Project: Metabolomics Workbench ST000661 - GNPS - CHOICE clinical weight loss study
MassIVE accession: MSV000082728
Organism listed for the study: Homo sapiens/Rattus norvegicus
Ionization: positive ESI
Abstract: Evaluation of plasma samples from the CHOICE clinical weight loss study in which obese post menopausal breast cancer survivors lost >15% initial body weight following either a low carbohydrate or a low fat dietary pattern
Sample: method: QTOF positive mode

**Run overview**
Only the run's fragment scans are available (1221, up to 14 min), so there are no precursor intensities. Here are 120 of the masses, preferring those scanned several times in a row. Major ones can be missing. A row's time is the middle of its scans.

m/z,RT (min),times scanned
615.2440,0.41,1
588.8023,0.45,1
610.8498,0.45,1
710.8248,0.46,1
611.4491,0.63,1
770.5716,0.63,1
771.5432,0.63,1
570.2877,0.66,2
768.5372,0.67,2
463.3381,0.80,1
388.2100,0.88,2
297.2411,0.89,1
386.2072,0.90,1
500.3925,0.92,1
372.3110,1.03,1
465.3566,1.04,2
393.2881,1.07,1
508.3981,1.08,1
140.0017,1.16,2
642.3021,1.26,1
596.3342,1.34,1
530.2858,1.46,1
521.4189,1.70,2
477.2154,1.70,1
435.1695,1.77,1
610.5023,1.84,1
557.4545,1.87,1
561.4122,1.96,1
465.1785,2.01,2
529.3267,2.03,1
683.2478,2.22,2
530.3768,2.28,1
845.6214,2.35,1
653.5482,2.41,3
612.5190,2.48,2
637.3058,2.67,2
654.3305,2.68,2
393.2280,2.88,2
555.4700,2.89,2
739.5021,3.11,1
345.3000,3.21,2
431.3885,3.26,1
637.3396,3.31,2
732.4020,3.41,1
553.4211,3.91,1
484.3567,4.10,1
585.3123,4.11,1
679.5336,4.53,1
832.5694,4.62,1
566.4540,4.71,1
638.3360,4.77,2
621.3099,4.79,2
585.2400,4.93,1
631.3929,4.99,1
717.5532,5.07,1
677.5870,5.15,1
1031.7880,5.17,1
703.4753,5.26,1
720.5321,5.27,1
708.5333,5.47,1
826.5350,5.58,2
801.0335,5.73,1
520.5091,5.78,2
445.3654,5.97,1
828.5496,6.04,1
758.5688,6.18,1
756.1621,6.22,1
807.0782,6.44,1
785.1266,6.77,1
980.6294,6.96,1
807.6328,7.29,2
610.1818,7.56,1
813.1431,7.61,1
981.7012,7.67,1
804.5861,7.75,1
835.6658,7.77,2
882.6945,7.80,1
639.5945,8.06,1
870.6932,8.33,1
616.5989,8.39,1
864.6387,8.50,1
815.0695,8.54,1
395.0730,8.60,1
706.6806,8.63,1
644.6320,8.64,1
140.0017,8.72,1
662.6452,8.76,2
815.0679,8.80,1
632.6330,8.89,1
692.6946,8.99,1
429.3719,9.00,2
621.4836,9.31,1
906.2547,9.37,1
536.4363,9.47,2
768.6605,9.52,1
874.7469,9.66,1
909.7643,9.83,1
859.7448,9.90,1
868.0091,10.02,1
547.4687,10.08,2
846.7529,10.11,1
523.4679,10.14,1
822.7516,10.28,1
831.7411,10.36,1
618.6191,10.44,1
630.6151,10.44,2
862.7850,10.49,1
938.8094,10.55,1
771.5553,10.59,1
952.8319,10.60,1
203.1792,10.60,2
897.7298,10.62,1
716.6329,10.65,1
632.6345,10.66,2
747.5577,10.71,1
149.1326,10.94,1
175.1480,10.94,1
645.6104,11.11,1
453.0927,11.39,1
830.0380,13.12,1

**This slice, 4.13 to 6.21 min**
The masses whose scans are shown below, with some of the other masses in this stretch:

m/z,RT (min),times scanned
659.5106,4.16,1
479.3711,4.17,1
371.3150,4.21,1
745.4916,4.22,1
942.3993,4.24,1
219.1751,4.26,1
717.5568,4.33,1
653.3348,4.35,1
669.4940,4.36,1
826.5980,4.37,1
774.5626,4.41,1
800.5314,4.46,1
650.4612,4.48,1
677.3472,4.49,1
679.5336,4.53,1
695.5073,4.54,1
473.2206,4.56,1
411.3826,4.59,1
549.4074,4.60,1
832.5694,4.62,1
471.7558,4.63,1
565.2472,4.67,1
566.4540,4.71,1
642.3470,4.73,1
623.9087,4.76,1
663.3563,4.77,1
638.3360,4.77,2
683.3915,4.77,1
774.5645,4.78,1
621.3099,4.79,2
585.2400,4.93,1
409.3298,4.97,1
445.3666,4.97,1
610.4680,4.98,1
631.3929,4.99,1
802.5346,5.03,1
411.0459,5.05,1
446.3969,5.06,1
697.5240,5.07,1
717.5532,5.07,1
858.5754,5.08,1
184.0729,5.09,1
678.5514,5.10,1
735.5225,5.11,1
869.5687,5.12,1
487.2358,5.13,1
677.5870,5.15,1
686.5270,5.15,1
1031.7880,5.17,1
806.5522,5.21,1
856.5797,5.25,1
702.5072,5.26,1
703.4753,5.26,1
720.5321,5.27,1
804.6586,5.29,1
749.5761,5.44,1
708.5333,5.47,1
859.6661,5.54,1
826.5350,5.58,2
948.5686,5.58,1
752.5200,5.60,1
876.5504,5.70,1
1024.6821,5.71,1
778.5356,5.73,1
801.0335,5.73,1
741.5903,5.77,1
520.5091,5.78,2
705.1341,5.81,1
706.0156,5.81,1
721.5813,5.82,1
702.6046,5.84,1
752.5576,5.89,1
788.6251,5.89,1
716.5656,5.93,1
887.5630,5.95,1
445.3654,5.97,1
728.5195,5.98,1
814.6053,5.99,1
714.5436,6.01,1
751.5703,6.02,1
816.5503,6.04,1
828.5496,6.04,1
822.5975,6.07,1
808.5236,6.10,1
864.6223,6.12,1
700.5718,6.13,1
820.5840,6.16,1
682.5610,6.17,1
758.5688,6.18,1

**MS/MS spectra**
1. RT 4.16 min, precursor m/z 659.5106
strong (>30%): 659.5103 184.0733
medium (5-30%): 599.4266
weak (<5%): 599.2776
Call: sphingomyelin; SM 31:2;O2; C36H71N2O6P; [M+H]+.
Fragment ions:
  659.5103 = precursor
  184.0733 = C5H15NO4P+

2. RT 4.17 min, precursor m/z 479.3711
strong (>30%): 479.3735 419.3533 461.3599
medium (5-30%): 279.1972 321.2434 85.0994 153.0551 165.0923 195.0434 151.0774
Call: C29H51O5+; most likely C29H50O5 as [M+H]+. No structure assigned. (p = 0.89).
Fragment ions:
  479.3735 = precursor
  419.3533 = C27H47O3+
  321.2434 = C20H33O3+
  279.1972 = C17H27O3+
  153.0551 = C8H9O3+

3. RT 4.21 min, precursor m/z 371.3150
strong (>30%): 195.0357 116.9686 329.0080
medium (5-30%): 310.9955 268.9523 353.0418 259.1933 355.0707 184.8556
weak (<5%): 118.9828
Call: The ion is C22H43O4+. A better scan would help confirm this. Some main peaks are unassigned, so the spectrum may be mixed.

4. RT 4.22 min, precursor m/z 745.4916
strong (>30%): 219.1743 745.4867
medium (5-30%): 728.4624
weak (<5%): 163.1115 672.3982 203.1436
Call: Tentatively CC(C)(C)c1cc(Cn2c(=O)n(Cc3cc(C(C)(C)C)c(O)c(C(C)(C)C)c3)c(=O)n(Cc3cc(C(C)(C)C)c(O)c(C(C)(C)C)c3)c2=O)ccc1O (C44H61N3O6, [M+NH4]+). (p = 0.67).
Fragment ions:
  745.4867 = precursor
  728.4624 = C44H62N3O6+
  219.1743 = C15H23O+
  163.1115 = C11H15O+
Ranked candidates for C44H61N3O6 [M+NH4]+:
  CC(C)(C)c1cc(Cn2c(=O)n(Cc3cc(C(C)(C)C)c(O)c(C(C)(C)C)c3)c(=O)n(Cc3cc(C(C)(C)C)c(O)c(C(C)(C)C)c3)c2=O)ccc1O: 0.67
  none of these: 0.33

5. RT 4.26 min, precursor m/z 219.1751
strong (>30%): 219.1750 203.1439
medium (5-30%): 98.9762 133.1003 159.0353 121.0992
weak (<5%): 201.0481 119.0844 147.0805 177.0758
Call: The ion is C15H23O+.

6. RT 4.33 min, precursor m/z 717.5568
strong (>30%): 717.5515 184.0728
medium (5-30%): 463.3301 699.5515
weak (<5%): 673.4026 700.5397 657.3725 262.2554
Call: C39H78N2O7P+; most likely C39H77N2O7P as [M+H]+. No structure assigned. A better scan would help confirm this. (p = 0.83).
Fragment ions:
  717.5515 = precursor
  463.3301 = C23H48N2O5P+
  184.0728 = C5H15NO4P+

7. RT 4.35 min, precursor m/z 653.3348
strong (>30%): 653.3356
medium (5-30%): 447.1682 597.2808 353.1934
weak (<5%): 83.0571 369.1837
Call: Best ion formula, uncertain: C33H50N4NaO6S+. A better scan would help confirm this. (p = 0.69).
Fragment ions:
  653.3356 = precursor
  83.0571 = C2H8N2Na+
Ranked candidates for C33H50N4O6S [M+Na]+:
  Remikiren, CC(C)(C)S(=O)(=O)CC(Cc1ccccc1)C(=O)NC(Cc1cnc[nH]1)C(=O)NC(CC1CCCCC1)C(O)C(O)C1CC1: 0.31
  none of these: 0.69

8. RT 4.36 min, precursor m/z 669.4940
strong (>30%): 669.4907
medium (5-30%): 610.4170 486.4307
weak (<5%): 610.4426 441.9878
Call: Best ion formula, uncertain: C35H71N2NaO6P+.

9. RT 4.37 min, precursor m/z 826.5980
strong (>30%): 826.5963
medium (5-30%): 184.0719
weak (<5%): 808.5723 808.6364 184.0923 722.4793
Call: Best ion formula, uncertain: C46H85NO9P+. A better scan would help confirm this.

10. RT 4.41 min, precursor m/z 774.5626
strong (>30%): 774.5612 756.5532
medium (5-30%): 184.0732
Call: Likely the lipid PC 34:2;O (C42H80NO9P, [M+H]+). (p = 0.75).
Fragment ions:
  774.5612 = precursor
  756.5532 = C42H79NO8P+
  184.0732 = C5H15NO4P+

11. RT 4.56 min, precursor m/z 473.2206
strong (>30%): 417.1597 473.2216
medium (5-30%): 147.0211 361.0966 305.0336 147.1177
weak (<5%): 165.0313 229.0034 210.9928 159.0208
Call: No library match. Candidate ion formulas, none certain: C23H39O6P2+, score 0.26. Mass differences fit C4H8 to 417.1597. Low-mass fragments fit 147.1177 C11H15+.

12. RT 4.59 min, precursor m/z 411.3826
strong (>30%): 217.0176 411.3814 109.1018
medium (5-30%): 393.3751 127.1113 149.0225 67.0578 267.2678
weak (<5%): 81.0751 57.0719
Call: Best ion formula, uncertain: C26H51O3+.

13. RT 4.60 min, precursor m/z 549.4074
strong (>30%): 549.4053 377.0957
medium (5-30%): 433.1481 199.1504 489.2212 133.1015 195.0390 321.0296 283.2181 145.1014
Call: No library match. No formula scored well. Low-mass fragments fit 145.1014 C11H13+, 133.1015 C10H13+.

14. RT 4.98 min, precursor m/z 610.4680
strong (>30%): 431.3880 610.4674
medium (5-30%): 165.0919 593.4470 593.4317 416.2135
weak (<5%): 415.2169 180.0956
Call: [M+NH4]+ of C35H60O7; a weak lead is Cc1c(C)c2c(c(C)c1OC1OC(CO)C(O)C(O)C1O)CCC(C)(CCCC(C)CCCC(C)CCCC(C)C)O2 or something close to it. (p = 0.67). Likely class: Prenol lipids.
Fragment ions:
  610.4674 = precursor
  431.3880 = C29H51O2+
  165.0919 = C10H13O2+

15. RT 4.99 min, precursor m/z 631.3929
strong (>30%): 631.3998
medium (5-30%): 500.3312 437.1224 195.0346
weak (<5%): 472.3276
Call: Elutes with scan 14, and together they fit one molecule, C35H60O7, as [M+NH4]+ there and [M+K]+ here. So this ion is probably C35H60KO7+.

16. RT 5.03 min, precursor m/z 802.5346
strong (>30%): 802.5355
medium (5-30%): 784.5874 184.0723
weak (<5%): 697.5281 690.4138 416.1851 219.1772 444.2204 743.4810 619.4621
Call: PC 38:8, C46H76NO8P, [M+H]+; phosphatidylcholine by its class-specific fragments.
Fragment ions:
  802.5355 = precursor
  690.4138 = C38H61NO8P+
  184.0723 = C5H15NO4P+

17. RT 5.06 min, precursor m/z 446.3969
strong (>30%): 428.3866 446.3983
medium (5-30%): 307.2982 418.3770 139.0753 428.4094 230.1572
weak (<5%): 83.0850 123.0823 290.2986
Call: Best ion formula, uncertain: C29H52NO2+. (p = 0.73).
Fragment ions:
  446.3983 = precursor
  428.3866 = C29H50NO+
  307.2982 = C21H39O+
  139.0753 = C8H11O2+
  83.0850 = C6H11+
Ranked candidates for C29H51NO2 [M+H]+:
  Cc1c(C)c2c(c(C)c1NO)CCC(C)(CCCC(C)CCCC(C)CCCC(C)C)O2: 0.10
  Cc1c(N)c(C)c2c(c1CO)OC(C)(CCCC(C)CCCC(C)CCCC(C)C)CC2 (in silico): 0.04
  none of these: 0.86

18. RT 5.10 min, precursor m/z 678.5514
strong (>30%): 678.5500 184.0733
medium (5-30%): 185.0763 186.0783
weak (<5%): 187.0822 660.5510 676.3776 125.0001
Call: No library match. Candidate ion formulas, none certain: C36H77N3O6P+, score 0.09.

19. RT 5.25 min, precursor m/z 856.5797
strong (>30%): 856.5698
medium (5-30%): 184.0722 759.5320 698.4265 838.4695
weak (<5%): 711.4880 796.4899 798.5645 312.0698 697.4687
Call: phosphatidylcholine; PC 42:9; C50H82NO8P; [M+H]+.
Fragment ions:
  759.5320 = C45H76O7P+

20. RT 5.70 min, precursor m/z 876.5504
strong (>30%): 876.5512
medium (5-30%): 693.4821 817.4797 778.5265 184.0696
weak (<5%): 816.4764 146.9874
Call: C50H80NNaO8P+; most likely C50H80NO8P as [M+Na]+. No structure assigned. (p = 0.88). Likely class: Glycerophospholipids.
Fragment ions:
  876.5512 = precursor
  817.4797 = C47H71NaO8P+

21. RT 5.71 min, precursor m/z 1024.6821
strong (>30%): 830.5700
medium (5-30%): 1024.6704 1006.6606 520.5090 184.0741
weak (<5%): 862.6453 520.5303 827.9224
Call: The ion is C52H98NO18+. A better scan would help confirm this.

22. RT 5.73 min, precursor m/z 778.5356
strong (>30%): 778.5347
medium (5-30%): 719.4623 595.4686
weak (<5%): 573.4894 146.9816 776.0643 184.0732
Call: Best ion formula, uncertain: C42H78NNaO8P+. (p = 0.51).
Fragment ions:
  778.5347 = precursor
  719.4623 = C39H69NaO8P+
  146.9816 = C2H5NaO4P+

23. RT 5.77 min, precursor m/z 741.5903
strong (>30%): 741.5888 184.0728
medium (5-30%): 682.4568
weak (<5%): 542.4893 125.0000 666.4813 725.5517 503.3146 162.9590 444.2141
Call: Best ion formula, uncertain: C42H82N2O6P+. (p = 0.77).
Fragment ions:
  741.5888 = precursor
  184.0728 = C5H15NO4P+
  125.0000 = C2H6O4P+

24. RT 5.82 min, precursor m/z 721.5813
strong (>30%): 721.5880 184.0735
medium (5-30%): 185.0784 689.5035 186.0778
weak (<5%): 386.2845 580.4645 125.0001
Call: C39H82N2O7P+; most likely C39H81N2O7P as [M+H]+. No structure assigned. (p = 0.73).
Fragment ions:
  721.5880 = precursor
  184.0735 = C5H15NO4P+

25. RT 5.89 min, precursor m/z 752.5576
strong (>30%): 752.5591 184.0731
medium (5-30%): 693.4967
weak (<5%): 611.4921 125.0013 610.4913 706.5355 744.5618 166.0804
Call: The ion is C43H79NO7P+. (p = 0.95).
Fragment ions:
  752.5591 = precursor
  184.0731 = C5H15NO4P+

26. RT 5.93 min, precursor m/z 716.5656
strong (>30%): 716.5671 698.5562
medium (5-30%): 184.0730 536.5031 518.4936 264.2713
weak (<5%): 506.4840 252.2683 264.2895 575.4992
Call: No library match. No formula scored well. Mass differences fit H2O to 698.5562, C6H12O6 to 536.5031.

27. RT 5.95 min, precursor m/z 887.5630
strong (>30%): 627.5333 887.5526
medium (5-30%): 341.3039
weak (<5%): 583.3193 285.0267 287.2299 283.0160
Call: A weak lead: PI 38:4, C47H83O13P, [M+H]+. (p = 0.59).
Fragment ions:
  627.5333 = C41H71O4+
  341.3039 = C21H41O3+

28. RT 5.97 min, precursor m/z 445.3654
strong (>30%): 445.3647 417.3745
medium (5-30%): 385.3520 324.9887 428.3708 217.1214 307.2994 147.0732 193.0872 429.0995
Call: The ion is C29H49O3+. A better scan would help confirm this.

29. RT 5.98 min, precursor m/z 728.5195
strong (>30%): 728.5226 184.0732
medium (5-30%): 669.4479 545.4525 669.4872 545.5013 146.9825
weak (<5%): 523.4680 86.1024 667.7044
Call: Best ion formula, uncertain: C38H76NNaO8P+. (p = 0.73). Likely class: Glycerophospholipids. A better scan would help confirm this.
Fragment ions:
  728.5226 = precursor
  669.4479 = C35H67NaO8P+
  545.4525 = C33H62NaO4+
  523.4680 = C31H64NaO4+
  146.9825 = C2H5NaO4P+

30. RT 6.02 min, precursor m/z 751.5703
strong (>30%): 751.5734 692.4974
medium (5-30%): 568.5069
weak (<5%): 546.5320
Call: Likely the lipid SM 36:2;O2 (C41H81N2O6P, [M+Na]+). (p = 0.82).
Fragment ions:
  751.5734 = precursor
  692.4974 = C38H72NNaO6P+

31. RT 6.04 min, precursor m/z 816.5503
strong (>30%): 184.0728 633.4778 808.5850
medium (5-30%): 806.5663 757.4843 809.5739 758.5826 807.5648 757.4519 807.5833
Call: Best ion formula, uncertain: C47H79NO8P+.
Fragment ions:
  757.4843 = C44H70O8P+
  184.0728 = C5H15NO4P+

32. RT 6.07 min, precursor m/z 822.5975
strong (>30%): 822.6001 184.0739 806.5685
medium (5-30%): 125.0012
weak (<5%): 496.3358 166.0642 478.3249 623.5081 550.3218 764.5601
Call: The ion is C47H85NO8P+. (p = 0.90).
Fragment ions:
  822.6001 = precursor
  806.5685 = C46H81NO8P+
  764.5601 = C44H79NO7P+
  184.0739 = C5H15NO4P+
  166.0642 = C12H8N+

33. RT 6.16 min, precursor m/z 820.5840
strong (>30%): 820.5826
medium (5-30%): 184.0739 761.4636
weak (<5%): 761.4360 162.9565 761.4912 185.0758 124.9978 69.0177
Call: Best ion formula, uncertain: C47H83NO8P+. A better scan would help confirm this. (p = 0.81).
Fragment ions:
  820.5826 = precursor
  184.0739 = C5H15NO4P+

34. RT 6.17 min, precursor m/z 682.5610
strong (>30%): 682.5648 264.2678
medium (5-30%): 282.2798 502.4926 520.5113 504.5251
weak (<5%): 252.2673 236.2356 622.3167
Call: Likely the lipid HexCer 34:1;O2 (C40H77NO8, [M+H-H2O]+). (p = 0.78).
Fragment ions:
  682.5648 = precursor
  520.5113 = C34H66NO2+
  282.2798 = C18H36NO+
  264.2678 = C18H34N+
  252.2673 = C17H34N+

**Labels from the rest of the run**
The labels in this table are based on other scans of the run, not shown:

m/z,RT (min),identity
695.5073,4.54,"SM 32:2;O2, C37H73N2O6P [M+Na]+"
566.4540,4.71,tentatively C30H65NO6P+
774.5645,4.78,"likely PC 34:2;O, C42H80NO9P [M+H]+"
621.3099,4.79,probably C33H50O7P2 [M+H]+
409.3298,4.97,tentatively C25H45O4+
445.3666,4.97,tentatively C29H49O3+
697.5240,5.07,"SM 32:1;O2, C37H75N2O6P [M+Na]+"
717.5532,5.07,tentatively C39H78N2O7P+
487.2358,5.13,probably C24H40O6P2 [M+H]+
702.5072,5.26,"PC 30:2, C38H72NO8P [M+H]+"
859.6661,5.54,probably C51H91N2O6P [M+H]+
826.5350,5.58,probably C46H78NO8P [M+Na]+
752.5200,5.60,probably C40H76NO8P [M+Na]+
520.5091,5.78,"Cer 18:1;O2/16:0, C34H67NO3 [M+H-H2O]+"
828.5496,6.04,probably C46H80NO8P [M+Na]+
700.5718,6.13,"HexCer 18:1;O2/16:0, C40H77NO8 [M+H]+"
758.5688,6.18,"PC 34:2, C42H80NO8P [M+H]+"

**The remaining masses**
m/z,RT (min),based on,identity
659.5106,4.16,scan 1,"SM 31:2;O2, C36H71N2O6P [M+H]+"
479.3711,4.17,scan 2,probably C29H50O5 [M+H]+
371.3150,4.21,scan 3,probably C22H43O4+ (the spectrum may be mixed)
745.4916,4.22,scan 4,"tentatively CC(C)(C)c1cc(Cn2c(=O)n(Cc3cc(C(C)(C)C)c(O)c(C(C)(C)C)c3)c(=O)n(Cc3cc(C(C)(C)C)c(O)c(C(C)(C)C)c3)c2=O)ccc1O, C44H61N3O6 [M+NH4]+, usually a lab contaminant"
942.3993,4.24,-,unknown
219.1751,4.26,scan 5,probably C15H23O+
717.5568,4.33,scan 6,probably C39H77N2O7P [M+H]+
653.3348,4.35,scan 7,tentatively C33H50N4NaO6S+
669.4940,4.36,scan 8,tentatively C35H71N2NaO6P+
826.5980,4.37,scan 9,tentatively C46H85NO9P+
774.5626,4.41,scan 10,"likely PC 34:2;O, C42H80NO9P [M+H]+"
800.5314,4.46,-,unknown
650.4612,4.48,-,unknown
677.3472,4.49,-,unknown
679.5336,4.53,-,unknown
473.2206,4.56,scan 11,unknown
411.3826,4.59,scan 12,tentatively C26H51O3+
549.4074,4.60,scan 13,unknown
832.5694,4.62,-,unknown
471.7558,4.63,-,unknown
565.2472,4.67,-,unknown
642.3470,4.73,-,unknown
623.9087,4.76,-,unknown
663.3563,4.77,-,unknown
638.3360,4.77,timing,probably [M+NH4]+ of the molecule that gives 621.3099 (C33H50O7P2)
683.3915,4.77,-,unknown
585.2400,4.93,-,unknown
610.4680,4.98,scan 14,"tentatively Cc1c(C)c2c(c(C)c1OC1OC(CO)C(O)C(O)C1O)CCC(C)(CCCC(C)CCCC(C)CCCC(C)C)O2 or an isomer, C35H60O7 [M+NH4]+"
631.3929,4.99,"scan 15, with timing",probably [M+K]+ of the molecule that gives 610.4680 (C35H60O7)
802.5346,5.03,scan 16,"PC 38:8, C46H76NO8P [M+H]+"
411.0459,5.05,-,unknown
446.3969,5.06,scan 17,tentatively C29H52NO2+
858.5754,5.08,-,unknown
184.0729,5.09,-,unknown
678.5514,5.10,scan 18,unknown
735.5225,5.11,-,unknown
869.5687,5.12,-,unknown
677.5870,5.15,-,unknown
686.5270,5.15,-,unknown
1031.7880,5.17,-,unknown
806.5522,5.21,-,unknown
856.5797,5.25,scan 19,"PC 42:9, C50H82NO8P [M+H]+"
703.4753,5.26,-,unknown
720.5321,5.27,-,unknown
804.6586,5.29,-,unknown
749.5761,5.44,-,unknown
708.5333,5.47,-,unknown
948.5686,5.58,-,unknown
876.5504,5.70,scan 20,probably C50H80NO8P [M+Na]+
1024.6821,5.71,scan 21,probably C52H98NO18+
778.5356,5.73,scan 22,tentatively C42H78NNaO8P+
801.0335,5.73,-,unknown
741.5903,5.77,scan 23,tentatively C42H82N2O6P+
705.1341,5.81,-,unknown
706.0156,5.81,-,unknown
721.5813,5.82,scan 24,probably C39H81N2O7P [M+H]+
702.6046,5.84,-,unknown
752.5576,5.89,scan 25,C43H79NO7P+
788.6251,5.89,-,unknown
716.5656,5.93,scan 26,unknown
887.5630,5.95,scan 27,"tentatively PI 38:4, C47H83O13P [M+H]+"
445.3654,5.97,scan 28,probably C29H49O3+
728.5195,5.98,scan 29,tentatively C38H76NNaO8P+
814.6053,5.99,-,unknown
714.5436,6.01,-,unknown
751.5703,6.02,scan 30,"likely SM 36:2;O2, C41H81N2O6P [M+Na]+"
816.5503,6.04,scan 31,tentatively C47H79NO8P+
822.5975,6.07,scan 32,C47H85NO8P+
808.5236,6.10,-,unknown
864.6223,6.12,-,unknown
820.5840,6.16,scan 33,tentatively C47H83NO8P+
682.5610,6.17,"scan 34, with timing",probably [M+H-H2O]+ of the molecule that gives 700.5718 (HexCer 18:1;O2/16:0)

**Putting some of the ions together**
- At 4.79 min, 2 masses probably come from one molecule, C33H50O7P2: 621.3099 [M+H]+ and 638.3360 [M+NH4]+.
- At 4.98 min, 2 masses probably come from one molecule, tentatively Cc1c(C)c2c(c(C)c1OC1OC(CO)C(O)C(O)C1O)CCC(C)(CCCC(C)CCCC(C)CCCC(C)C)O2 or an isomer (C35H60O7): 610.4680 [M+NH4]+ and 631.3929 [M+K]+.
- At 6.13 min, 2 masses probably come from one molecule, HexCer 18:1;O2/16:0 (C40H77NO8): 700.5718 [M+H]+ and 682.5610 [M+H-H2O]+.